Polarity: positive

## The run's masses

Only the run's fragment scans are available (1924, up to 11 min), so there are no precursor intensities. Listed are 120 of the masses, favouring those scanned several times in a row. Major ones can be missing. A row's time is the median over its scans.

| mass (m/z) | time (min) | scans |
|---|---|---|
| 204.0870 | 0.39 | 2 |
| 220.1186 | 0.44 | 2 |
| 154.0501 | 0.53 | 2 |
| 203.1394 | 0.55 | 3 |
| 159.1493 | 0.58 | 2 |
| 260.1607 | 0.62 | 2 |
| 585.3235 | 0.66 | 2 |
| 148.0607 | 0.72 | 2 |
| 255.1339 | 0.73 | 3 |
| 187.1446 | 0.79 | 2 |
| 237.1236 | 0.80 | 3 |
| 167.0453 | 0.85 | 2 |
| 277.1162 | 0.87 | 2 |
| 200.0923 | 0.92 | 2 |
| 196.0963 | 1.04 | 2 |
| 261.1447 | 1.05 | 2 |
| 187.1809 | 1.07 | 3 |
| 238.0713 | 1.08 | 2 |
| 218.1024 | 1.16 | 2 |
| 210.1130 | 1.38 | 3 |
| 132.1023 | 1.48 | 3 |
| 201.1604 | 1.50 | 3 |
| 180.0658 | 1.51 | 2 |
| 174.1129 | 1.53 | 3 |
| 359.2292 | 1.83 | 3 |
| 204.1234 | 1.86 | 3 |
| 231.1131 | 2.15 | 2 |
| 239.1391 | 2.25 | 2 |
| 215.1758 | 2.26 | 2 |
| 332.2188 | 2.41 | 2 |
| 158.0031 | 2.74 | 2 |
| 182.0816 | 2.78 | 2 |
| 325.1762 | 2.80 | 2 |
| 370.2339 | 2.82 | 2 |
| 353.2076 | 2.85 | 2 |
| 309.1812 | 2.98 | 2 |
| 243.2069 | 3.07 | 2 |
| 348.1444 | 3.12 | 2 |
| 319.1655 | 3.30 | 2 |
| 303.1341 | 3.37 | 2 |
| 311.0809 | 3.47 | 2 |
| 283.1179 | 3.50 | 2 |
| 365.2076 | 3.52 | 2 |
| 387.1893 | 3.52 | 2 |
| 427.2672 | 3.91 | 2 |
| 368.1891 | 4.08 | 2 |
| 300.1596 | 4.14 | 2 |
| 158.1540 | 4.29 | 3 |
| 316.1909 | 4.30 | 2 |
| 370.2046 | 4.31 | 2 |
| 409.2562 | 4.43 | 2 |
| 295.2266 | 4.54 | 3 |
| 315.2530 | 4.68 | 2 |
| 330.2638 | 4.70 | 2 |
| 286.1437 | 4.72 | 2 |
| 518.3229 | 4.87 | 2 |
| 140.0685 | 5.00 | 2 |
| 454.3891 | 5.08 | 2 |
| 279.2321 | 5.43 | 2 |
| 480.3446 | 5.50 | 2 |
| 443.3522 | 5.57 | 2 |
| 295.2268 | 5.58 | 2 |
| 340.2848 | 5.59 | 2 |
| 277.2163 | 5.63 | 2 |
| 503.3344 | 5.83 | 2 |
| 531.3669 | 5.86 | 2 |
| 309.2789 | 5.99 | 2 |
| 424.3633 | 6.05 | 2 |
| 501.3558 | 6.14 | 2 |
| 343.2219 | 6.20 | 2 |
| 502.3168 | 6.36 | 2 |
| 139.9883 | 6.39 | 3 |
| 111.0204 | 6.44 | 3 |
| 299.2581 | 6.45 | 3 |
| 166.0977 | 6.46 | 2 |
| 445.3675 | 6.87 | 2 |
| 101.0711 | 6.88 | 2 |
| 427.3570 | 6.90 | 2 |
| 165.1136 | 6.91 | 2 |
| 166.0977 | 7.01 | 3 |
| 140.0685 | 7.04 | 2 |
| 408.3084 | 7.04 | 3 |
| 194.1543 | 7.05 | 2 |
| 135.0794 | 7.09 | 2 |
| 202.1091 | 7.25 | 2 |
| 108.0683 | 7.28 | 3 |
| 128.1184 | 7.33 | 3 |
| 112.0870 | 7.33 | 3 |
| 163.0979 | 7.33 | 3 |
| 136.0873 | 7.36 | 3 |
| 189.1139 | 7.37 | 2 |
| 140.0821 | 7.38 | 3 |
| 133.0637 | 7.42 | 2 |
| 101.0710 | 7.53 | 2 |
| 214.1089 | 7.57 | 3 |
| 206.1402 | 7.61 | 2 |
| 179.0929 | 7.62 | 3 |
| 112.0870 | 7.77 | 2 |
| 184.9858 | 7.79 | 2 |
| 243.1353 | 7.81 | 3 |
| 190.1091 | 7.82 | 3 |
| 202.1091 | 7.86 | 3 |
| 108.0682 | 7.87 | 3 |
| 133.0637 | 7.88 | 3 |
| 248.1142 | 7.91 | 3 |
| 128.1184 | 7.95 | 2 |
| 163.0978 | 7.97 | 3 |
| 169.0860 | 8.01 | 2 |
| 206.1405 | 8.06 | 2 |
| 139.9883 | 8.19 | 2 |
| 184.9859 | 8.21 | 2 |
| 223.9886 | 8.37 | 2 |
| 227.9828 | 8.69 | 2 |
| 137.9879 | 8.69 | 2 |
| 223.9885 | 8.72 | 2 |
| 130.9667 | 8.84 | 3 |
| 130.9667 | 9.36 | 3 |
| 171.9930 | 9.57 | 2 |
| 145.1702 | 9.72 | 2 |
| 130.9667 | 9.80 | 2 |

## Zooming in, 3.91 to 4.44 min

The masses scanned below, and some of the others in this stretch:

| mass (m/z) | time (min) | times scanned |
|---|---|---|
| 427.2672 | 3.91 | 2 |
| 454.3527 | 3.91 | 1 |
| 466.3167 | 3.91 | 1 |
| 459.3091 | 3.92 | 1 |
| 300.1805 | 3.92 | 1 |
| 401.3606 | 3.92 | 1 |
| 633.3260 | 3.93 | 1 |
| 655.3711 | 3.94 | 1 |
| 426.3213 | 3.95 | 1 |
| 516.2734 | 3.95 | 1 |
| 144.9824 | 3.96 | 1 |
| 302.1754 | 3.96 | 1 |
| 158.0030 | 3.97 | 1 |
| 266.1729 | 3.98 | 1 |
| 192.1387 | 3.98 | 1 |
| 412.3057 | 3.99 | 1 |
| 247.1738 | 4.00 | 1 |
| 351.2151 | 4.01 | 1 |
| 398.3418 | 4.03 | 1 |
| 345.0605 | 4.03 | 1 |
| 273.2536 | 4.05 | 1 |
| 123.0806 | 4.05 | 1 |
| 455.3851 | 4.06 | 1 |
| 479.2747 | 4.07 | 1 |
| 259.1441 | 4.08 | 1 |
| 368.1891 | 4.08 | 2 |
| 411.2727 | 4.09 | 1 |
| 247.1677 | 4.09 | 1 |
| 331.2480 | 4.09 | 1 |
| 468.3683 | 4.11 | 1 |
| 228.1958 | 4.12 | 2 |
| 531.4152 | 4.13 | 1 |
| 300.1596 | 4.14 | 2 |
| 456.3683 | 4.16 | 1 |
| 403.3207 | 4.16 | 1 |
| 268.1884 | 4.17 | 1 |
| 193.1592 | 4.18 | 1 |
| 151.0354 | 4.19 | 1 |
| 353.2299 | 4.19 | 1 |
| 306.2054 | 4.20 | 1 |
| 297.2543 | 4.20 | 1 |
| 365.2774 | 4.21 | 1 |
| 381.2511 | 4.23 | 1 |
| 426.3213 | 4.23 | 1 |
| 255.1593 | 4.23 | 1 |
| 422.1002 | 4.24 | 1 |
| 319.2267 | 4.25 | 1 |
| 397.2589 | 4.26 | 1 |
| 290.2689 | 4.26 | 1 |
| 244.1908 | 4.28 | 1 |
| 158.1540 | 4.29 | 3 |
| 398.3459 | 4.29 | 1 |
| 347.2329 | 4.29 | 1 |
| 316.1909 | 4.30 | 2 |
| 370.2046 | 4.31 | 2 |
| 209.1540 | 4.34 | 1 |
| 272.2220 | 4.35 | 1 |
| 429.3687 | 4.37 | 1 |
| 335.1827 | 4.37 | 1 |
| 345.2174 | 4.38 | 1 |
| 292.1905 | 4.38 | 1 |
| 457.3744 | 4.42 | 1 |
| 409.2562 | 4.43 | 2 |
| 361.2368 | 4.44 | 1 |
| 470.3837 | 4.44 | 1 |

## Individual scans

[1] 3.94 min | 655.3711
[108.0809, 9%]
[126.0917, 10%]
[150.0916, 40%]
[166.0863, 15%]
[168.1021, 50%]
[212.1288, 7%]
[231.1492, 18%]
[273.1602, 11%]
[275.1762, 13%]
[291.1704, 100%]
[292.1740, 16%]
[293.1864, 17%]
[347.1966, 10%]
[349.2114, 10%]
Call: Ion C35H51N4O8+, likely [M+H]+ of C35H50N4O8; structure open. Estimated probability 0.85. Likely class: Tetrapyrroles and derivatives.

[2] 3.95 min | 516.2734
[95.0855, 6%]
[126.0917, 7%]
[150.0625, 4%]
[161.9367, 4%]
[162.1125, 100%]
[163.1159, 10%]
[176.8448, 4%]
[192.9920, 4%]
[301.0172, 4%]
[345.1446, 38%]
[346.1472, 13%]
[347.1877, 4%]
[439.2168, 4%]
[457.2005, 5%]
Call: Small ions: 162.1125 C7H16NO3+, 126.0917 C7H12NO+, 95.0855 C7H11+.

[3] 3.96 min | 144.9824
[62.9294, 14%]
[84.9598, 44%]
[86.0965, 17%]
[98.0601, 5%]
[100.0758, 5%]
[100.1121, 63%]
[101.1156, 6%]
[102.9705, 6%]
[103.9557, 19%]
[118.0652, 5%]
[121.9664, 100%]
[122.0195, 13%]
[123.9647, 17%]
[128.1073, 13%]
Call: Likely inorganic or metal-containing ion. Estimated probability 0.80.

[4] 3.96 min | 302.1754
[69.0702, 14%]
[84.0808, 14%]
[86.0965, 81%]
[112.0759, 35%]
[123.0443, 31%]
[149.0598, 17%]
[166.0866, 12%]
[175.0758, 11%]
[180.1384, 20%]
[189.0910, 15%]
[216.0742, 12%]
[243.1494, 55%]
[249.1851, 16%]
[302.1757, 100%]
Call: Ion C18H24NO3+, likely [M+H]+ of C18H23NO3; structure open. Estimated probability 0.90.
Ranked candidates for C18H23NO3 [M+H]+: O=C(C=CC=CCCc1ccc(O)c(O)c1)N1CCCCC1 (in silico) 0.22 | other 0.78

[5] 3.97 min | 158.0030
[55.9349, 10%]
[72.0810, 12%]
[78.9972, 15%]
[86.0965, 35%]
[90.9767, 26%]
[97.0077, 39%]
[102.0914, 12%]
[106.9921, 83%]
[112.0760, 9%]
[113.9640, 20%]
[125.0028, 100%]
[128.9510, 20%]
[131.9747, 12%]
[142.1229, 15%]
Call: Unknown.

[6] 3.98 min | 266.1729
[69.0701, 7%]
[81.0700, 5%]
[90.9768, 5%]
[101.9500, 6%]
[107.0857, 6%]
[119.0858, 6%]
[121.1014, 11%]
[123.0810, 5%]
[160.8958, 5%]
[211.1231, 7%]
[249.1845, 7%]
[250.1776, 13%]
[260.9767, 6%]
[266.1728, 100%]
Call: Ion C13H25NNaO3+, likely [M+Na]+ of C13H25NO3; structure open. Another ion of the same compound would help confirm this. Estimated probability 0.85.

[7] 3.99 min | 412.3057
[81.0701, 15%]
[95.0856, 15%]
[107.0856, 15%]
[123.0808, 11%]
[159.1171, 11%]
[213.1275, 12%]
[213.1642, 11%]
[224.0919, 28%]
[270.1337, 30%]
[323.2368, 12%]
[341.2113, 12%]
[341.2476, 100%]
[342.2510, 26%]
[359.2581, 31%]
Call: Ion formula C23H42NO5+; adduct and structure open. Estimated probability 1.00. Likely class: Steroids and steroid derivatives.

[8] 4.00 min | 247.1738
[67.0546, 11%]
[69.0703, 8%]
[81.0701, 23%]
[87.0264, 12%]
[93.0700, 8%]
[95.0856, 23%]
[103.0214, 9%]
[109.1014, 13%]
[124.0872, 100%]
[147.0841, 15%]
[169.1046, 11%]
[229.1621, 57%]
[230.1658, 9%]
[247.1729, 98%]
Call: Small ions: 69.0703 C5H9+.

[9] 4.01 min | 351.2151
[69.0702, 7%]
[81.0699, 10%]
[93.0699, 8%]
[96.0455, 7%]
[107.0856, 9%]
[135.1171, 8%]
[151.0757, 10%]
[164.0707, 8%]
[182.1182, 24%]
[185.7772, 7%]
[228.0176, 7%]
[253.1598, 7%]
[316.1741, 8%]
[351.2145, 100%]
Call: Best ion formula, uncertain: C18H32NaO5+. Another ion of the same compound would help confirm this.

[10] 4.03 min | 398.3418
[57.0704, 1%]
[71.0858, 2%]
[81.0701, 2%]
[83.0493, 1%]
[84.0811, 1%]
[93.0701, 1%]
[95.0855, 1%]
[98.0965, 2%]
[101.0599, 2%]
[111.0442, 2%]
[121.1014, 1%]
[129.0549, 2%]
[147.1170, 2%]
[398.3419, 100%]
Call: Best ion formula, uncertain: C27H44NO+. Estimated probability 0.66.
Ranked candidates for C27H43NO [M+H]+: Solanidine, CC1CCC2C(C)C3C(CC4C5CC=C6CC(O)CCC6(C)C5CCC43C)N2C1 0.26 | C=C1CC2NC(=O)C=CC2(C)C2CCC3(C)C(C(C)CCCC(C)C)CCC3C12 0.03 | other 0.71

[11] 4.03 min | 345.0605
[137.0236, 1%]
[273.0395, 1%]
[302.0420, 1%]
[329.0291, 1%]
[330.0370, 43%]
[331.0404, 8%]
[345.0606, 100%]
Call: Ion formula C17H13O8+; adduct and structure open. Estimated probability 0.99. Likely class: Flavonoids.

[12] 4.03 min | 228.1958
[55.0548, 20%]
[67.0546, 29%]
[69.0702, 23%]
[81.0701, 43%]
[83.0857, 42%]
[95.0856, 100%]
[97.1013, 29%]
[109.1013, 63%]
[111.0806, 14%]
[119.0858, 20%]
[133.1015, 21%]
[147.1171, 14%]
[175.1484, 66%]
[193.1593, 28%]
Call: Ion formula C13H26NO2+; adduct and structure open. Estimated probability 1.00. Likely class: Fatty Acyls.

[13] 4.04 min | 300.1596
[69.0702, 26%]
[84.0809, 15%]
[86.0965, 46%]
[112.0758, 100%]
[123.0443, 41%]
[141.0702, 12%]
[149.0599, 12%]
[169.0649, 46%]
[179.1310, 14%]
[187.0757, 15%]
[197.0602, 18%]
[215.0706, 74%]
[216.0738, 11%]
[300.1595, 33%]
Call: Tentatively O=C(C=CC=CC=Cc1ccc(O)c(O)c1)N1CCCCC1 (C18H21NO3, [M+H]+). Estimated probability 0.55.
Ranked candidates for C18H21NO3 [M+H]+: O=C(C=CC=CC=Cc1ccc(O)c(O)c1)N1CCCCC1 0.55 | other 0.45

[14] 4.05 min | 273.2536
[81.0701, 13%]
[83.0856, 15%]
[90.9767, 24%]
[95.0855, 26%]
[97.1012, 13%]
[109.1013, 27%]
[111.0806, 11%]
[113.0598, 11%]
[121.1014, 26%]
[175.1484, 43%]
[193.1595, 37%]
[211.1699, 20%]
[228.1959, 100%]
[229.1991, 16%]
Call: Tentative formulas, best first: C15H33N2O2+ 0.13. Precursor loses C2H7N to 228.1959. Small ions: 109.1013 C8H13+, 97.1012 C7H13+, 95.0855 C7H11+, 83.0856 C6H11+, 81.0701 C6H9+.

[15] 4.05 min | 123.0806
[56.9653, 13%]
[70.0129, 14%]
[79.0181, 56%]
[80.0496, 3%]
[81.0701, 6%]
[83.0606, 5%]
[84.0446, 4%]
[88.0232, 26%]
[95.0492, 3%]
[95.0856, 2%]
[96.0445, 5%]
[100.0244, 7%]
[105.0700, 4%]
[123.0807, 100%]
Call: Ion C8H11O+, likely [M+H]+ of C8H10O; structure open. Estimated probability 0.99.

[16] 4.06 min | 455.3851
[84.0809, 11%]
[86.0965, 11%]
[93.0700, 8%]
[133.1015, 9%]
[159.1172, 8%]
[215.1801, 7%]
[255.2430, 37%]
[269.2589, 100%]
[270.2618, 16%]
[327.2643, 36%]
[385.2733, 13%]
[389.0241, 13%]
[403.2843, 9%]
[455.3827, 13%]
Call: Best ion formula, uncertain: C26H51N2O4+. Estimated probability 0.53.
Ranked candidates for C26H50N2O4 [M+H]+: CCCCC(CCCC(CCCC(C)OC1CCCCO1)=NN(C)C)OC1CCCCO1 0.14 | other 0.86

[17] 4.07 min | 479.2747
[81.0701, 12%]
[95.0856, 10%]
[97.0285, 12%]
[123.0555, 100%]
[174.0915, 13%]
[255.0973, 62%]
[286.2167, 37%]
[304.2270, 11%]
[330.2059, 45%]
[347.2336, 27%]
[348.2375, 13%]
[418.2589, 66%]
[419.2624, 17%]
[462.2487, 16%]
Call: Best ion formula, uncertain: C25H39N2O7+. Estimated probability 0.88.

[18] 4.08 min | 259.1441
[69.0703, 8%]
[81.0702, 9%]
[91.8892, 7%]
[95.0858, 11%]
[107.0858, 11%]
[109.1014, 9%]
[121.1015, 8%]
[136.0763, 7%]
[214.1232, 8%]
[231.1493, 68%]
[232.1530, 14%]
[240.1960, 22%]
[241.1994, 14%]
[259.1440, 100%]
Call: Best ion formula, uncertain: C15H19N2O2+. Estimated probability 0.57.

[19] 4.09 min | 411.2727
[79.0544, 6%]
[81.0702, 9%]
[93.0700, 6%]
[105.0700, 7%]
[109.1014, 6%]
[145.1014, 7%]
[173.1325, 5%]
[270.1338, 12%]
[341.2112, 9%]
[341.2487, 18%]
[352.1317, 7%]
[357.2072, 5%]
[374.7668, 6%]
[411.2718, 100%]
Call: Small ions: 145.1014 C11H13+, 109.1014 C8H13+, 105.0700 C8H9+, 81.0702 C6H9+, 79.0544 C6H7+.

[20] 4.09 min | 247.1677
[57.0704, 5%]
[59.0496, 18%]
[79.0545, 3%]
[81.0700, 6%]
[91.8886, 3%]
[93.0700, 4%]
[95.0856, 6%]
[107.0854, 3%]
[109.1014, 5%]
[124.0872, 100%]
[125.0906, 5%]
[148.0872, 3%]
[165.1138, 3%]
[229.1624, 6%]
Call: Best ion formula, uncertain: C16H23O2+.

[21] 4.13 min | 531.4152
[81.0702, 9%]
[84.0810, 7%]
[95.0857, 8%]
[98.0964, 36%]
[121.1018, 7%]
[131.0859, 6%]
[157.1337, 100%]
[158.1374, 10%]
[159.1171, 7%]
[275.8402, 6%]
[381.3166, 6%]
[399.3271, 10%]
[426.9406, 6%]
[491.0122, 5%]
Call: Ion formula C32H55N2O4+; adduct and structure open. Estimated probability 0.98.

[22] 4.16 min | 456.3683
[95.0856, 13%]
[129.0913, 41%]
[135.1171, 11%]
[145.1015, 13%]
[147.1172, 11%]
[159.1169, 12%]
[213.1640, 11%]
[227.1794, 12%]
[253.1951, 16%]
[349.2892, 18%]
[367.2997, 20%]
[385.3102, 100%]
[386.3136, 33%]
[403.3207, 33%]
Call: [M+NH4]+ of C26H46O5; a weak lead is CC(O)C(O)CCC(C)C1CCC2C3C(O)CC4CC(O)CCC4(C)C3CC(O)C12C or something close to it. Estimated probability 0.52. Likely class: Steroids and steroid derivatives.
Ranked candidates for C26H46O5 [M+NH4]+: CC(O)C(O)CCC(C)C1CCC2C3C(O)CC4CC(O)CCC4(C)C3CC(O)C12C 0.22 | CC(CCC(O)CCO)C1CCC2C3C(O)CC4CC(O)CCC4(C)C3CC(O)C12C 0.13 | other 0.65

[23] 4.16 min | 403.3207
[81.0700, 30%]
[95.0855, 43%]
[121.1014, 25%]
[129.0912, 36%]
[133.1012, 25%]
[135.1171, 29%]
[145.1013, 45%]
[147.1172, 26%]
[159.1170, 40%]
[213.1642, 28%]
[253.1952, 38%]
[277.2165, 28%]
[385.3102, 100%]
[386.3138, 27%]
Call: Appears at about the same time as scan 22, and together they fit one molecule, C26H46O5, as [M+NH4]+ there and [M+H-2H2O]+ here. The ion is then C26H43O3+.

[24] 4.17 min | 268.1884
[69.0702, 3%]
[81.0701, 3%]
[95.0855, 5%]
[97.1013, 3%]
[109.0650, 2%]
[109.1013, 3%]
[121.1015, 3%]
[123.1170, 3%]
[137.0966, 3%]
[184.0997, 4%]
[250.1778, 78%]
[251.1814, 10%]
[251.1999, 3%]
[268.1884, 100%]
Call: Tentative formulas, best first: C13H27NNaO3+ 0.31. Precursor loses H2O to 250.1778.

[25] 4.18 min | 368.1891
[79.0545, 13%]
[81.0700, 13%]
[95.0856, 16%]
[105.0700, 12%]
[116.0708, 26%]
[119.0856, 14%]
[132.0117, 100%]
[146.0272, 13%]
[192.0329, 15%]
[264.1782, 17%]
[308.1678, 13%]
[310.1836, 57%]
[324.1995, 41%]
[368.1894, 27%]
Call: Ion C19H30NO4S+, likely [M+H]+ of C19H29NO4S; structure open. Estimated probability 0.86.

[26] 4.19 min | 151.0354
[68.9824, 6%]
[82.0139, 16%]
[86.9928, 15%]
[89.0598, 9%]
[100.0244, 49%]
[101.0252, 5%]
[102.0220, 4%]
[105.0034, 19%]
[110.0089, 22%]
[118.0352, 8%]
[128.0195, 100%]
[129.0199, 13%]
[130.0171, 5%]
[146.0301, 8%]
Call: Likely magnesium adduct ion: MgC5H7N2O2+. Estimated probability 0.79.

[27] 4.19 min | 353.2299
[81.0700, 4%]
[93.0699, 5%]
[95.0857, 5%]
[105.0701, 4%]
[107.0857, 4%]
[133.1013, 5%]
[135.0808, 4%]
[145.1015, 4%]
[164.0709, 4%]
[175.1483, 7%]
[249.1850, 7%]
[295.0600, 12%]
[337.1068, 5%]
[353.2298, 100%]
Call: Small ions: 133.1013 C10H13+, 107.0857 C8H11+, 95.0857 C7H11+, 93.0699 C7H9+, 81.0700 C6H9+.

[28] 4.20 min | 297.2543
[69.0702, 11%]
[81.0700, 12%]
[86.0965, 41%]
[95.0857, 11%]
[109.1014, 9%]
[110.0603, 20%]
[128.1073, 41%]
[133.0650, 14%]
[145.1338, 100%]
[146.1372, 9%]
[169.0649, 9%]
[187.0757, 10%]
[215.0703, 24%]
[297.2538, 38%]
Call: Tentative formulas, best first: C17H33N2O2+ 0.14. Small ions: 145.1338 C7H17N2O+, 128.1073 C7H14NO+, 110.0603 C6H8NO+, 86.0965 C5H12N+, 81.0700 C6H9+. Often a marker: 86.0965 (leucine or isoleucine immonium); isomers are possible.

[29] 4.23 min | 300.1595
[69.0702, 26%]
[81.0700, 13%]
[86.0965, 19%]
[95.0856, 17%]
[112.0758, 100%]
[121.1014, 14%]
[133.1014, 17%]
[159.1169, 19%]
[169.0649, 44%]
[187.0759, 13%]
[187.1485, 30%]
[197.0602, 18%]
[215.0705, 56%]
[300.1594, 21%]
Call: Ion C18H22NO3+, likely [M+H]+ of C18H21NO3; structure open. Estimated probability 0.96.
Ranked candidates for C18H21NO3 [M+H]+: O=C(C=CC=CC=Cc1ccc(O)c(O)c1)N1CCCCC1 0.45 | O=C(CC=CC=Cc1ccc2c(c1)OCO2)N1CCCCC1 0.09 | other 0.46

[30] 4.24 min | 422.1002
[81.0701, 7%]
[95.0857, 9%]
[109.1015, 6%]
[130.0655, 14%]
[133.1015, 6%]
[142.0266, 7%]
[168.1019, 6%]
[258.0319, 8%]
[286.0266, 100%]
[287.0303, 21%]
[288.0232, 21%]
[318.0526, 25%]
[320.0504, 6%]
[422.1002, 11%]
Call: O-Des[2-aminoethyl]-O-carboxymethyl dehydroamlodipine, CCOC(=O)c1c(COCC(=O)O)nc(C)c(C(=O)OC)c1-c1ccccc1Cl; C20H20ClNO7, [M+H]+. No standard was run. Estimated probability 0.98. Likely class: Benzene and substituted derivatives.
Ranked candidates for C20H20ClNO7 [M+H]+: O-Des[2-aminoethyl]-O-carboxymethyl dehydroamlodipine, CCOC(=O)c1c(COCC(=O)O)nc(C)c(C(=O)OC)c1-c1ccccc1Cl 0.98 | other 0.02

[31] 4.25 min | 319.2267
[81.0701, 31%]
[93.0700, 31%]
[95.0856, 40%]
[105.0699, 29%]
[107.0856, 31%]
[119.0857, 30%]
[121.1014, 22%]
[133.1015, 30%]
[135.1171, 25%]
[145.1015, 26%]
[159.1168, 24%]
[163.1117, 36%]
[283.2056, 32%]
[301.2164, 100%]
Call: Ion formula C20H31O3+; adduct and structure open. Estimated probability 0.99.

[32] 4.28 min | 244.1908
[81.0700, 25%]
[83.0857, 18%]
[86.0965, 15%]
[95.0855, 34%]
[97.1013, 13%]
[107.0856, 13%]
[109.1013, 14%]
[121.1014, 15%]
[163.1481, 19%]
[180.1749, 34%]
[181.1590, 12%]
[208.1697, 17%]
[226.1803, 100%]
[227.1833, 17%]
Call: Ion C13H26NO3+, likely [M+H]+ of C13H25NO3; structure open. Estimated probability 0.94. Likely class: Fatty Acyls.
Ranked candidates for C13H25NO3 [M+H]+: 13-amino-13-oxotridecanoic acid, NC(=O)CCCCCCCCCCCC(=O)O (in silico) 0.21 | other 0.79

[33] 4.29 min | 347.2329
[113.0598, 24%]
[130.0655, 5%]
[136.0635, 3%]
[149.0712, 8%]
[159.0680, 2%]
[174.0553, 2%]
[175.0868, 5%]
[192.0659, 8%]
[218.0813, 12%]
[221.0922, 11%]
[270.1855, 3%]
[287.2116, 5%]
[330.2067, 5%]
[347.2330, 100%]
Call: Ion C20H31N2O3+, likely [M+H]+ of C20H30N2O3; structure open. Estimated probability 0.84.

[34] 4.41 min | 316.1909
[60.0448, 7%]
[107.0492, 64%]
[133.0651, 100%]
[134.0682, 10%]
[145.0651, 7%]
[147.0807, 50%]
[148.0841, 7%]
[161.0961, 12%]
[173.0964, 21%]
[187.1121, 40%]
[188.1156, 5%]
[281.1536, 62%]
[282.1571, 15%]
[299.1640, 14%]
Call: Ion C19H26NO3+, likely [M+NH4]+ of C19H22O3; structure open. Estimated probability 0.99.
Ranked candidates for C19H22O3 [M+NH4]+: 1,7-bis(3-hydroxyphenyl)heptan-3-one, O=C(CCCCc1cccc(O)c1)CCc1cccc(O)c1 0.26 | 1,7-bis(3-hydroxyphenyl)heptan-4-one, O=C(CCCc1cccc(O)c1)CCCc1cccc(O)c1 0.04 | other 0.70

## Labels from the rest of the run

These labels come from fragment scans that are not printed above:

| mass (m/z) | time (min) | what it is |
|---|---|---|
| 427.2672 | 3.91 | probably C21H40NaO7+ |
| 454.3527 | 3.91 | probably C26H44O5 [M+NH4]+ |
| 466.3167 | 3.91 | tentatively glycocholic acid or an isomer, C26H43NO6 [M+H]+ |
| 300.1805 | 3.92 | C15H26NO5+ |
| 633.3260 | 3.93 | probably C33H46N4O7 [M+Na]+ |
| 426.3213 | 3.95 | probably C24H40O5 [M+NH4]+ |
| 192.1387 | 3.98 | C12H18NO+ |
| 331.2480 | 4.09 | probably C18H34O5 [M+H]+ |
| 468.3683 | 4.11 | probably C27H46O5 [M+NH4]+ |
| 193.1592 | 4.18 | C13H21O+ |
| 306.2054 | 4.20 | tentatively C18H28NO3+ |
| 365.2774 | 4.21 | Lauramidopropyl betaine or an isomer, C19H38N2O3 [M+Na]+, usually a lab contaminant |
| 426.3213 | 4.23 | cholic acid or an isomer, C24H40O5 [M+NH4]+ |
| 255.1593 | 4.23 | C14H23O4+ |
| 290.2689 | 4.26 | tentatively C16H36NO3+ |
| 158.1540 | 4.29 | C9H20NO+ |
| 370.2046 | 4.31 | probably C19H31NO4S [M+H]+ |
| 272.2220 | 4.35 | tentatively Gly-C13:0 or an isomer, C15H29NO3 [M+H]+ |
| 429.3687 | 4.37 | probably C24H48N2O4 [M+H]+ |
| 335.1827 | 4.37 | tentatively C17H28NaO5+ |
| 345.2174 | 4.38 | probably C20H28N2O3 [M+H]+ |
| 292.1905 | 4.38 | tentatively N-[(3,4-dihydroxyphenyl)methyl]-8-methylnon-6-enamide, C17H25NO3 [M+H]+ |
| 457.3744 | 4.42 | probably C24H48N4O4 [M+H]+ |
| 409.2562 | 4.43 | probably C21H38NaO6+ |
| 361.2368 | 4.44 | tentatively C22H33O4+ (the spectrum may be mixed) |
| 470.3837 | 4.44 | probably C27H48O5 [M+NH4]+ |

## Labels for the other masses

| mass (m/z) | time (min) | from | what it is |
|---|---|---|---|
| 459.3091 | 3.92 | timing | probably [M+Na]+ of the molecule that gives 454.3527 (C26H44O5) |
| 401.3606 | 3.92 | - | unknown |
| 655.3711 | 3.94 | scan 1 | probably C35H50N4O8 [M+H]+ |
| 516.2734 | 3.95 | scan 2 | unknown |
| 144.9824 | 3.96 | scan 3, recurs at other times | probably an inorganic or metal-containing ion (perhaps background, or a peak's tail) |
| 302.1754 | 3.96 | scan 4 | probably C18H23NO3 [M+H]+ |
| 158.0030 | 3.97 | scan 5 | unknown |
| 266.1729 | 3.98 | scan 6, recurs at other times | probably C13H25NO3 [M+Na]+ (perhaps background, or a peak's tail) |
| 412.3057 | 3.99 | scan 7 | C23H42NO5+ |
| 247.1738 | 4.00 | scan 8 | unknown |
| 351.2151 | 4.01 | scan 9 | tentatively C18H32NaO5+ |
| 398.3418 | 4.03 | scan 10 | tentatively C27H44NO+ |
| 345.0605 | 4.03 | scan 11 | C17H13O8+ |
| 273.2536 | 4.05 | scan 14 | unknown |
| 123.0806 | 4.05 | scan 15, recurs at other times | probably C8H10O [M+H]+ (perhaps background, or a peak's tail) |
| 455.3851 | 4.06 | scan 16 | tentatively C26H51N2O4+ |
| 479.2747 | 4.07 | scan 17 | tentatively C25H39N2O7+ |
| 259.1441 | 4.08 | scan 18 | tentatively C15H19N2O2+ |
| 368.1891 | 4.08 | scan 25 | probably C19H29NO4S [M+H]+ |
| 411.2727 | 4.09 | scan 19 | unknown |
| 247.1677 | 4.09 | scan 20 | tentatively C16H23O2+ |
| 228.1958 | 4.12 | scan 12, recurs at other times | C13H26NO2+ (perhaps background, or a peak's tail) |
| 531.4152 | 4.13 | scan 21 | C32H55N2O4+ |
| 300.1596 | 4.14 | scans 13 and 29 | tentatively O=C(C=CC=CC=Cc1ccc(O)c(O)c1)N1CCCCC1, C18H21NO3 [M+H]+ |
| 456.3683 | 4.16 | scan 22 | tentatively CC(O)C(O)CCC(C)C1CCC2C3C(O)CC4CC(O)CCC4(C)C3CC(O)C12C or an isomer, C26H46O5 [M+NH4]+ |
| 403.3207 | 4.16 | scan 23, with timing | probably [M+H-2H2O]+ of the molecule that gives 456.3683 (C26H46O5) |
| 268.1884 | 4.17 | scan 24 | unknown |
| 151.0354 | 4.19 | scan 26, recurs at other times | probably a magnesium adduct ion (perhaps background, or a peak's tail) |
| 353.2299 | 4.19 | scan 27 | unknown |
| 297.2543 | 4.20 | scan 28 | unknown |
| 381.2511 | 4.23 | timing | probably [M+K]+ of the molecule that gives 365.2774 (Lauramidopropyl betaine or an isomer), usually a lab contaminant |
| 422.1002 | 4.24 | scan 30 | O-Des[2-aminoethyl]-O-carboxymethyl dehydroamlodipine, C20H20ClNO7 [M+H]+ |
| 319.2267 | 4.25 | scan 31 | C20H31O3+ |
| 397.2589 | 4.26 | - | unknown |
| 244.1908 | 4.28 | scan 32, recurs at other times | probably C13H25NO3 [M+H]+ (perhaps background, or a peak's tail) |
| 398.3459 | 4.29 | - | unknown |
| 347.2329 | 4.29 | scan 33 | probably C20H30N2O3 [M+H]+ |
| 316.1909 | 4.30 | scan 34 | probably C19H22O3 [M+NH4]+ |
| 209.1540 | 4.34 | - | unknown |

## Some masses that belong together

- At 3.91 min, 2 masses probably come from one molecule, C26H44O5: 454.3527 [M+NH4]+ and 459.3091 [M+Na]+.
- At 4.16 min, 2 masses probably come from one molecule, tentatively CC(O)C(O)CCC(C)C1CCC2C3C(O)CC4CC(O)CCC4(C)C3CC(O)C12C or an isomer (C26H46O5): 456.3683 [M+NH4]+ and 403.3207 [M+H-2H2O]+.
- At 4.21 min, 2 masses probably come from one molecule, Lauramidopropyl betaine or an isomer (C19H38N2O3), usually a lab contaminant: 365.2774 [M+Na]+ and 381.2511 [M+K]+.